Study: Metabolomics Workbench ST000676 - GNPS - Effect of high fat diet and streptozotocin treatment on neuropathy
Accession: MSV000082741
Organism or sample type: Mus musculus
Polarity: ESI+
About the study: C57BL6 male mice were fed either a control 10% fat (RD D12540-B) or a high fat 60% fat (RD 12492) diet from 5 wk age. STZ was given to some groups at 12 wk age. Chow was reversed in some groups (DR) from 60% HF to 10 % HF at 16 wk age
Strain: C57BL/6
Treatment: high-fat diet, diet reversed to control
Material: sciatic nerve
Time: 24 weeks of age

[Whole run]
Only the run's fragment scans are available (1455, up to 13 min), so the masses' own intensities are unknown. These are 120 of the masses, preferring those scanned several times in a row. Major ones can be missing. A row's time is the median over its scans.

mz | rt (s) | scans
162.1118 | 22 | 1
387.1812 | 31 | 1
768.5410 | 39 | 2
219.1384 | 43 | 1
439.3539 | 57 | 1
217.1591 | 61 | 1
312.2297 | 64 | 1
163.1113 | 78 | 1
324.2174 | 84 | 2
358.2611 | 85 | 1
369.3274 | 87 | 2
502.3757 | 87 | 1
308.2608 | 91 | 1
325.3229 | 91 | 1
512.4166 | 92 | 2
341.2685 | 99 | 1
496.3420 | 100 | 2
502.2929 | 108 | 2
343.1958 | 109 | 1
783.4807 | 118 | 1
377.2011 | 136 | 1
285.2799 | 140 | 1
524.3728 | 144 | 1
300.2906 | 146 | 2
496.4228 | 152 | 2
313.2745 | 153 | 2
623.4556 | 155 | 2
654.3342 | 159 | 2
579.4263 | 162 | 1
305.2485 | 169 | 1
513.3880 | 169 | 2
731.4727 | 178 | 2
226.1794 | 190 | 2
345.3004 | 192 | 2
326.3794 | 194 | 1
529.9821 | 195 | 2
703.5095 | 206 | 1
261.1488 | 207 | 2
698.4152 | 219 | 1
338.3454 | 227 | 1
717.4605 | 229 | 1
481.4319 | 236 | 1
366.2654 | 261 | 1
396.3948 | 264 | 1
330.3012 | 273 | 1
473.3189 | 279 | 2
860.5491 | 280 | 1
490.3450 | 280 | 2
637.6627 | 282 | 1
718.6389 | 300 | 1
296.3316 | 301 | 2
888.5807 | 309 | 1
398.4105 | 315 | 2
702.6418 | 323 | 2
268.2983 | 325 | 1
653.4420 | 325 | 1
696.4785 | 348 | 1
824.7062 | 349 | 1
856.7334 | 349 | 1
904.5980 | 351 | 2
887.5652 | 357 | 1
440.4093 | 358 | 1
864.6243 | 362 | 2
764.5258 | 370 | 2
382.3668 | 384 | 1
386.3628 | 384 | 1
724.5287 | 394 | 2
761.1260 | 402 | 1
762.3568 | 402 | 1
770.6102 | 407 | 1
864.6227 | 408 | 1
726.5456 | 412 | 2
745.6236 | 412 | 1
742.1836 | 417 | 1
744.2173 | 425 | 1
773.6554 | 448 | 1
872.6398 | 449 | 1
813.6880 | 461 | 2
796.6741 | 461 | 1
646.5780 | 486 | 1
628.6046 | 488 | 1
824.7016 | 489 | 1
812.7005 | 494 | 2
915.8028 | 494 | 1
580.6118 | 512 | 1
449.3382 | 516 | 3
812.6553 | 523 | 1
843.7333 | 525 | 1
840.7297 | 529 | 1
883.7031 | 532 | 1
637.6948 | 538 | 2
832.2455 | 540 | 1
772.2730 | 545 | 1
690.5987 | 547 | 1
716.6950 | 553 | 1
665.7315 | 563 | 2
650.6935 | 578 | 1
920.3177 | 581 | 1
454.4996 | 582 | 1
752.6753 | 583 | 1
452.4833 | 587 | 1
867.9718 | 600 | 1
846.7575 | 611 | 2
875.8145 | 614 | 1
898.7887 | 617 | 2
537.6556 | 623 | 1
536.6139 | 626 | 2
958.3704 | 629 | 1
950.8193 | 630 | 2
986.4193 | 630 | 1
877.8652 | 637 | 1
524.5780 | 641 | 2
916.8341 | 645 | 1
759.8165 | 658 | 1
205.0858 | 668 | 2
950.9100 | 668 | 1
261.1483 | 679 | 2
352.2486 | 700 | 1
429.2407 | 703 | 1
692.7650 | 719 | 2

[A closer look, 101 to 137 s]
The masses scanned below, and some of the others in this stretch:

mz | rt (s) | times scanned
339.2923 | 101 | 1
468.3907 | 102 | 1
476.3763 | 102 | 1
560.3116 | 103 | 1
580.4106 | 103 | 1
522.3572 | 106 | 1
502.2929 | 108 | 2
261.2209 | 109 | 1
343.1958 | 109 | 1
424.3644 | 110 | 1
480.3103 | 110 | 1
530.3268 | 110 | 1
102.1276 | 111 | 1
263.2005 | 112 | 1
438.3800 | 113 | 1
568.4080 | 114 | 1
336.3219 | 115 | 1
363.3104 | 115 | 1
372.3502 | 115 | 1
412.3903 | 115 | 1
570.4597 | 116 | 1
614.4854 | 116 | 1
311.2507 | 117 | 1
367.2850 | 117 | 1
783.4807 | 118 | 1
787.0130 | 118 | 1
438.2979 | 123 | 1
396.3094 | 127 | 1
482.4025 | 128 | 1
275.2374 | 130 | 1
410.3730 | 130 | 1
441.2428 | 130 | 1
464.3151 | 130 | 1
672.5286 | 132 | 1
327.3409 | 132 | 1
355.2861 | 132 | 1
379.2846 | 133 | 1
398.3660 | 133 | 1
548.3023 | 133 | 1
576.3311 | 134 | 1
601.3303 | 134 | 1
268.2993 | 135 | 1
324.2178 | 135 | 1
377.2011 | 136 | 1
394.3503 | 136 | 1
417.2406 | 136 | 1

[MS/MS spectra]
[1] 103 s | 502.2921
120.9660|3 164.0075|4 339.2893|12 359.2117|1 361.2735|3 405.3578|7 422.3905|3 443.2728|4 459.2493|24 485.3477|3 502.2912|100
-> Tentatively the lipid LPE 18:1 (C23H46NO7P, [M+Na]+). This scan alone may not settle the call. (p = 0.64).
Assigned peaks: 502.2912 C23H46NNaO7P+ precursor; 459.2493 C21H41NaO7P+ (C2H5N lost); 339.2893 C21H39O3+ (C2H7NNaO4P lost); 164.0075 C2H8NNaO4P+

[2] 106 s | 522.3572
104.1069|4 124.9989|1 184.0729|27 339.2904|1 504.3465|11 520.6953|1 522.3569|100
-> Fragments are those of a lysophosphatidylcholine. Mass fits LPC 18:1, C26H52NO7P, as [M+H]+.
Assigned peaks: 522.3569 C26H53NO7P+ precursor; 504.3465 C26H51NO6P+ (H2O lost); 339.2904 C21H39O3+ (C5H14NO4P lost); 184.0729 C5H15NO4P+; 124.9989 C2H6O4P+; 104.1069 C5H14NO+

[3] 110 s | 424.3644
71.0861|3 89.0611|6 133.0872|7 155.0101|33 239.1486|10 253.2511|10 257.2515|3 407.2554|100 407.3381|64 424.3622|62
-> Tentative composition C22H50NO6+. This ion alone may not settle the call.

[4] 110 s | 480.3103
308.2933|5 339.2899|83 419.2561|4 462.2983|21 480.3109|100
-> Elutes with scan 1, and together they fit one molecule, C23H46NO7P, as [M+Na]+ there and [M+H]+ here. Fragments are those of a lysophosphatidylethanolamine. Mass fits LPE 18:1, C23H46NO7P, as [M+H]+.
Assigned peaks: 480.3109 C23H47NO7P+ precursor; 462.2983 C23H45NO6P+ (H2O lost); 419.2561 C21H40O6P+ (C2H7NO lost); 339.2899 C21H39O3+ (C2H8NO4P lost); 308.2933 C20H38NO+ (C3H9O6P lost)

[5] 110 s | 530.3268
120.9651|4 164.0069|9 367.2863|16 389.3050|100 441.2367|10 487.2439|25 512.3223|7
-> lysophosphatidylethanolamine; LPE 22:4; C27H48NO7P; [M+H]+. The chain is known only by its carbons and double bonds.
Assigned peaks: 441.2367 C23H38O6P+ (C4H11NO lost); 389.3050 C25H41O3+ (C2H8NO4P lost)

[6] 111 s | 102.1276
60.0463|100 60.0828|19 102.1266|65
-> Tentative composition C6H16N+.

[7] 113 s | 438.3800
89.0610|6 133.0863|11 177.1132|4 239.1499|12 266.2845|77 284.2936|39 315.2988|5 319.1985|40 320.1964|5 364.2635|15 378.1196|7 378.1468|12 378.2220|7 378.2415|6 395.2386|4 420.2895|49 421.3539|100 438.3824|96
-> Composition C23H52NO6+; not identified further. This scan alone may not settle the call.

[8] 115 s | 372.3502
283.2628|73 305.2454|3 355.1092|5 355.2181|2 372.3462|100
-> Composition C22H46NO3+; not identified further. (p = 0.97).
Assigned peaks: 372.3462 C22H46NO3+ precursor; 283.2628 C18H35O2+ (C4H11NO lost)

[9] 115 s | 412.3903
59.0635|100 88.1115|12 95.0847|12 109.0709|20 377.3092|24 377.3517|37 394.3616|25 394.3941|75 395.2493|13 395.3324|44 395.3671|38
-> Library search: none. Formula: undetermined. Neutral losses: H2O + NH3 to 377.3517. By mass alone: 88.1115 C5H14N+.

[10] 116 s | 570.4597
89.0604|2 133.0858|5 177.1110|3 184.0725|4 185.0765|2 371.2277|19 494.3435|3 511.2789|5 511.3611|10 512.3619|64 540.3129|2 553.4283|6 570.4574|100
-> C29H64NO9+; most likely C29H60O9 as [M+NH4]+. No structure assigned.

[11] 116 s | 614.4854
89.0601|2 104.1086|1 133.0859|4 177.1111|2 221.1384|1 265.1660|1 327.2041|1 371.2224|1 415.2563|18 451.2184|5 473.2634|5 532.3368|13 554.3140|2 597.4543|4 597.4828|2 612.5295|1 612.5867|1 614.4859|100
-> C31H68NO10+; most likely C31H64O10 as [M+NH4]+. No structure assigned. (p = 0.85).
Assigned peaks: 614.4859 C31H68NO10+ precursor; 597.4543 C31H65O10+ (NH3 lost); 415.2563 C18H39O10+ (C13H29N lost); 265.1660 C12H25O6+; 221.1384 C10H21O5+; 177.1111 C8H17O4+; 133.0859 C6H13O3+; 89.0601 C4H9O2+
Possible structures for C31H64O10 [M+NH4]+ (probability): 0.17 CCCCCCCCCCCCCOCCOCCOCCOCCOCCOCCOCCOCCOCCO; 0.07 CC(C)CCCCCCCCCCOCCOCCOCCOCCOCCOCCOCCOCCOCCO; 0.06 CCCCCCCCCCCC(C)OCCOCCOCCOCCOCCOCCOCCOCCOCCO (in silico); 0.70 none of these

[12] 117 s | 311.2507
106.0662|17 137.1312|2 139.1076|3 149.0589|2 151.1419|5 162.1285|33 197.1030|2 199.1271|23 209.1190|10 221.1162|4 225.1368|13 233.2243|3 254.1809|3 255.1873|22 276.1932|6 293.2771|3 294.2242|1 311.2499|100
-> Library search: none. Formula: undetermined. Neutral losses: C4H8 to 255.1873. By mass alone: 162.1285 C11H16N+, 106.0662 C7H8N+.

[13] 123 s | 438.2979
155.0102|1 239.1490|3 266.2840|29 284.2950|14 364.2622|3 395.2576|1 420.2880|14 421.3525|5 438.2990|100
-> Tentative: LPE O-16:1 (C21H44NO6P, [M+H]+). (ether lysophosphatidylethanolamine).
Assigned peaks: 438.2990 C21H45NO6P+ precursor; 420.2880 C21H43NO5P+ (H2O lost); 364.2622 C18H39NO4P+ (C3H6O2 lost); 284.2950 C18H38NO+ (C3H7O5P lost); 266.2840 C18H36N+ (C3H9O6P lost); 155.0102 C3H8O5P+

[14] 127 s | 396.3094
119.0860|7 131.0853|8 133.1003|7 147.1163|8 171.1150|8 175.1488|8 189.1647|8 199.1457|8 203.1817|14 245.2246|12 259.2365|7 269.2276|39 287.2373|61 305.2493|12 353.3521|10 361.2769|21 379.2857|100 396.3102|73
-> Tentatively the lipid MG 20:4 (C23H38O4, [M+NH4]+). (p = 0.65).
Assigned peaks: 396.3102 C23H42NO4+ precursor; 379.2857 C23H39O4+ (NH3 lost); 305.2493 C20H33O2+ (C3H9NO2 lost); 287.2373 C20H31O+; 269.2276 C20H29+; 245.2246 C18H29+ (C5H13NO4 lost); 189.1647 C14H21+; 175.1488 C13H19+; 147.1163 C11H15+; 133.1003 C10H13+; 131.0853 C10H11+; 119.0860 C9H11+

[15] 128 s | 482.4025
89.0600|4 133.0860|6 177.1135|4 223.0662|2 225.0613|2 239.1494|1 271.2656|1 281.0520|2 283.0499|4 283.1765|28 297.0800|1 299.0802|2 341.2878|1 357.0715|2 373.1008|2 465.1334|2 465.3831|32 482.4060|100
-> C25H56NO7+; most likely C25H52O7 as [M+NH4]+. No structure assigned. This scan alone may not settle the call. (p = 0.83).
Assigned peaks: 482.4060 C25H56NO7+ precursor; 283.1765 C12H27O7+ (C13H29N lost); 239.1494 C10H23O6+
Possible structures for C25H52O7 [M+NH4]+ (probability): 0.23 CCCCCCCCCCCCCOCCOCCOCCOCCOCCOCCO; 0.04 CCCCCCCCCCCC(C)OCCOCCOCCOCCOCCOCCO (in silico); 0.73 none of these

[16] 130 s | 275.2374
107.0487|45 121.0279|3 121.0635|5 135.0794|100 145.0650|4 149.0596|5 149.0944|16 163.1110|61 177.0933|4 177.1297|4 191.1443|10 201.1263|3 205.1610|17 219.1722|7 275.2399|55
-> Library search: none. Ranked ion formulas (unconfirmed): C19H31O+, score 0.86. Assuming C19H31O+: peaks explained: 191.1443 C13H19O+, 163.1110 C11H15O+, 135.0794 C9H11O+, 107.0487 C7H7O+.

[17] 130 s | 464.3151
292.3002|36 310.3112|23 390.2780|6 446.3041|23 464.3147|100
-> [M+H]+ of LPE O-18:2, C23H46NO6P. (p = 0.95).
Assigned peaks: 464.3147 C23H47NO6P+ precursor; 446.3041 C23H45NO5P+ (H2O lost); 390.2780 C20H41NO4P+ (C3H6O2 lost); 310.3112 C20H40NO+ (C3H7O5P lost); 292.3002 C20H38N+ (C3H9O6P lost)

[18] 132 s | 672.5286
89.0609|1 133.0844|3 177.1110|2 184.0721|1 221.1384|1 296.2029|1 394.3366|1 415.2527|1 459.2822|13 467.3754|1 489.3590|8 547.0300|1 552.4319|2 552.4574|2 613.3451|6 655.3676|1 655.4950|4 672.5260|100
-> Tentative composition C34H74NO11+. This scan alone may not settle the call.

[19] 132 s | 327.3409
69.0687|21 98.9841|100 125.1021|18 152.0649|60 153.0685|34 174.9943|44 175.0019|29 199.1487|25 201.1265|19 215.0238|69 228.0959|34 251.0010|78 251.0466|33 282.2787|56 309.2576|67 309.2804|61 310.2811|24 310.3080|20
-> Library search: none. Formula: undetermined. By mass alone: 69.0687 C5H9+.

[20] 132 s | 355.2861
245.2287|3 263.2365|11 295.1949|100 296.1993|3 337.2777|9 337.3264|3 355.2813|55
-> Composition C21H39O4+; not identified further. This scan alone may not settle the call. Some main peaks are unassigned, so the spectrum may be mixed.

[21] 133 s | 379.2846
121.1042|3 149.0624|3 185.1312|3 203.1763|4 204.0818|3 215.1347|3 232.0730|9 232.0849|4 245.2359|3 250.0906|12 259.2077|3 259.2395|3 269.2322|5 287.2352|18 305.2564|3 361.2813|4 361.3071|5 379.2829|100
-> Tentative composition C23H39O4+.

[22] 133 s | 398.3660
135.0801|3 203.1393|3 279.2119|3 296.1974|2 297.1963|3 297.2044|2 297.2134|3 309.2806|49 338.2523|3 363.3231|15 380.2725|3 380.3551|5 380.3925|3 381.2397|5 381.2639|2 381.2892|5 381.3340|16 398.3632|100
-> Tentative composition C24H48NO3+. This scan alone may not settle the call. (p = 0.82).
Assigned peaks: 398.3632 C24H48NO3+ precursor; 381.3340 C24H45O3+ (NH3 lost); 363.3231 C24H43O2+ (H2O + NH3 lost); 309.2806 C20H37O2+ (C4H11NO lost); 135.0801 C9H11O+

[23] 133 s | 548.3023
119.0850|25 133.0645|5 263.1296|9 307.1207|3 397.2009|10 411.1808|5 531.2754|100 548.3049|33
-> C33H42NO6+; most likely C33H38O6 as [M+NH4]+. No structure assigned. (p = 0.90).
Assigned peaks: 548.3049 C33H42NO6+ precursor; 531.2754 C33H39O6+ (NH3 lost); 411.1808 C24H27O6+ (C9H15N lost); 397.2009 C24H29O5+ (C9H13NO lost); 133.0645 C9H9O+; 119.0850 C9H11+

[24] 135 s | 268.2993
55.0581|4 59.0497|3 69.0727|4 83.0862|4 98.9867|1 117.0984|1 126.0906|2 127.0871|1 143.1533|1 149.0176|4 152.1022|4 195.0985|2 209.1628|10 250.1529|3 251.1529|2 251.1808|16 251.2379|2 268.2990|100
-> Tentative composition C18H38N+. This scan alone may not settle the call.

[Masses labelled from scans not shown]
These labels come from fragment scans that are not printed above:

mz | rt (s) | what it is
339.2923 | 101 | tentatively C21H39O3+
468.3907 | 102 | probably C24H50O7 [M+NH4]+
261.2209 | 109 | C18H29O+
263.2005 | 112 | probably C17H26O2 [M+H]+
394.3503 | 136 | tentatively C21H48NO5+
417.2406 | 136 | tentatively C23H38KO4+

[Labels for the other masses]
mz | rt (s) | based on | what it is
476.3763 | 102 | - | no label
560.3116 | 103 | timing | probably [M+K]+ of the molecule that gives 522.3572 (LPC 18:1)
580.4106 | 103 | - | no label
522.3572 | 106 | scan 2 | LPC 18:1, C26H52NO7P [M+H]+
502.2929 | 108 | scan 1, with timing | probably [M+Na]+ of the molecule that gives 480.3103 (LPE 18:1)
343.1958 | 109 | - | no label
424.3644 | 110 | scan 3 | tentatively C22H50NO6+
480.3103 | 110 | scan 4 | LPE 18:1, C23H46NO7P [M+H]+
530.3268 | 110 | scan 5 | LPE 22:4, C27H48NO7P [M+H]+
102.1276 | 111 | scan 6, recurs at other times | tentatively C6H16N+ (perhaps background, or a peak's tail)
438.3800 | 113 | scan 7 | probably C23H52NO6+
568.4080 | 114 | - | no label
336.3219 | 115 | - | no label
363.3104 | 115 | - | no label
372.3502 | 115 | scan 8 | C22H46NO3+
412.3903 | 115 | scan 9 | no label
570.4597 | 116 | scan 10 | probably C29H60O9 [M+NH4]+
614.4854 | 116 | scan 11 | probably C31H64O10 [M+NH4]+
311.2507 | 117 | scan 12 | no label
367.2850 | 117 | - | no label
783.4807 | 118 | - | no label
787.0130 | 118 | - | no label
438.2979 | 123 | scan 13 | tentatively LPE O-16:1 or an isomer, C21H44NO6P [M+H]+
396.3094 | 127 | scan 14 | tentatively MG 20:4, C23H38O4 [M+NH4]+
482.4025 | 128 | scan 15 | probably C25H52O7 [M+NH4]+
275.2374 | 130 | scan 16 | no label
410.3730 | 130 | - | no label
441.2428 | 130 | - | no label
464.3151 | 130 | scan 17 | LPE O-18:2, C23H46NO6P [M+H]+
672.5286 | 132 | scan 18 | tentatively C34H74NO11+
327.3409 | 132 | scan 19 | no label
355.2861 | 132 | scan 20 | probably C21H39O4+ (the spectrum may be mixed)
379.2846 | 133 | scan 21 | tentatively C23H39O4+
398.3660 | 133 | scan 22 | tentatively C24H48NO3+
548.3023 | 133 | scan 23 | probably C33H38O6 [M+NH4]+
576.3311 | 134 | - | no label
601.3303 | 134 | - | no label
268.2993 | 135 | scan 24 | tentatively C18H38N+
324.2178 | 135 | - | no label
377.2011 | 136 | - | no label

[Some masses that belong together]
- At 106 s, 2 masses probably come from one molecule, LPC 18:1 (C26H52NO7P): 522.3572 [M+H]+ and 560.3116 [M+K]+.
- At 110 s, 2 masses probably come from one molecule, LPE 18:1 (C23H46NO7P): 480.3103 [M+H]+ and 502.2929 [M+Na]+.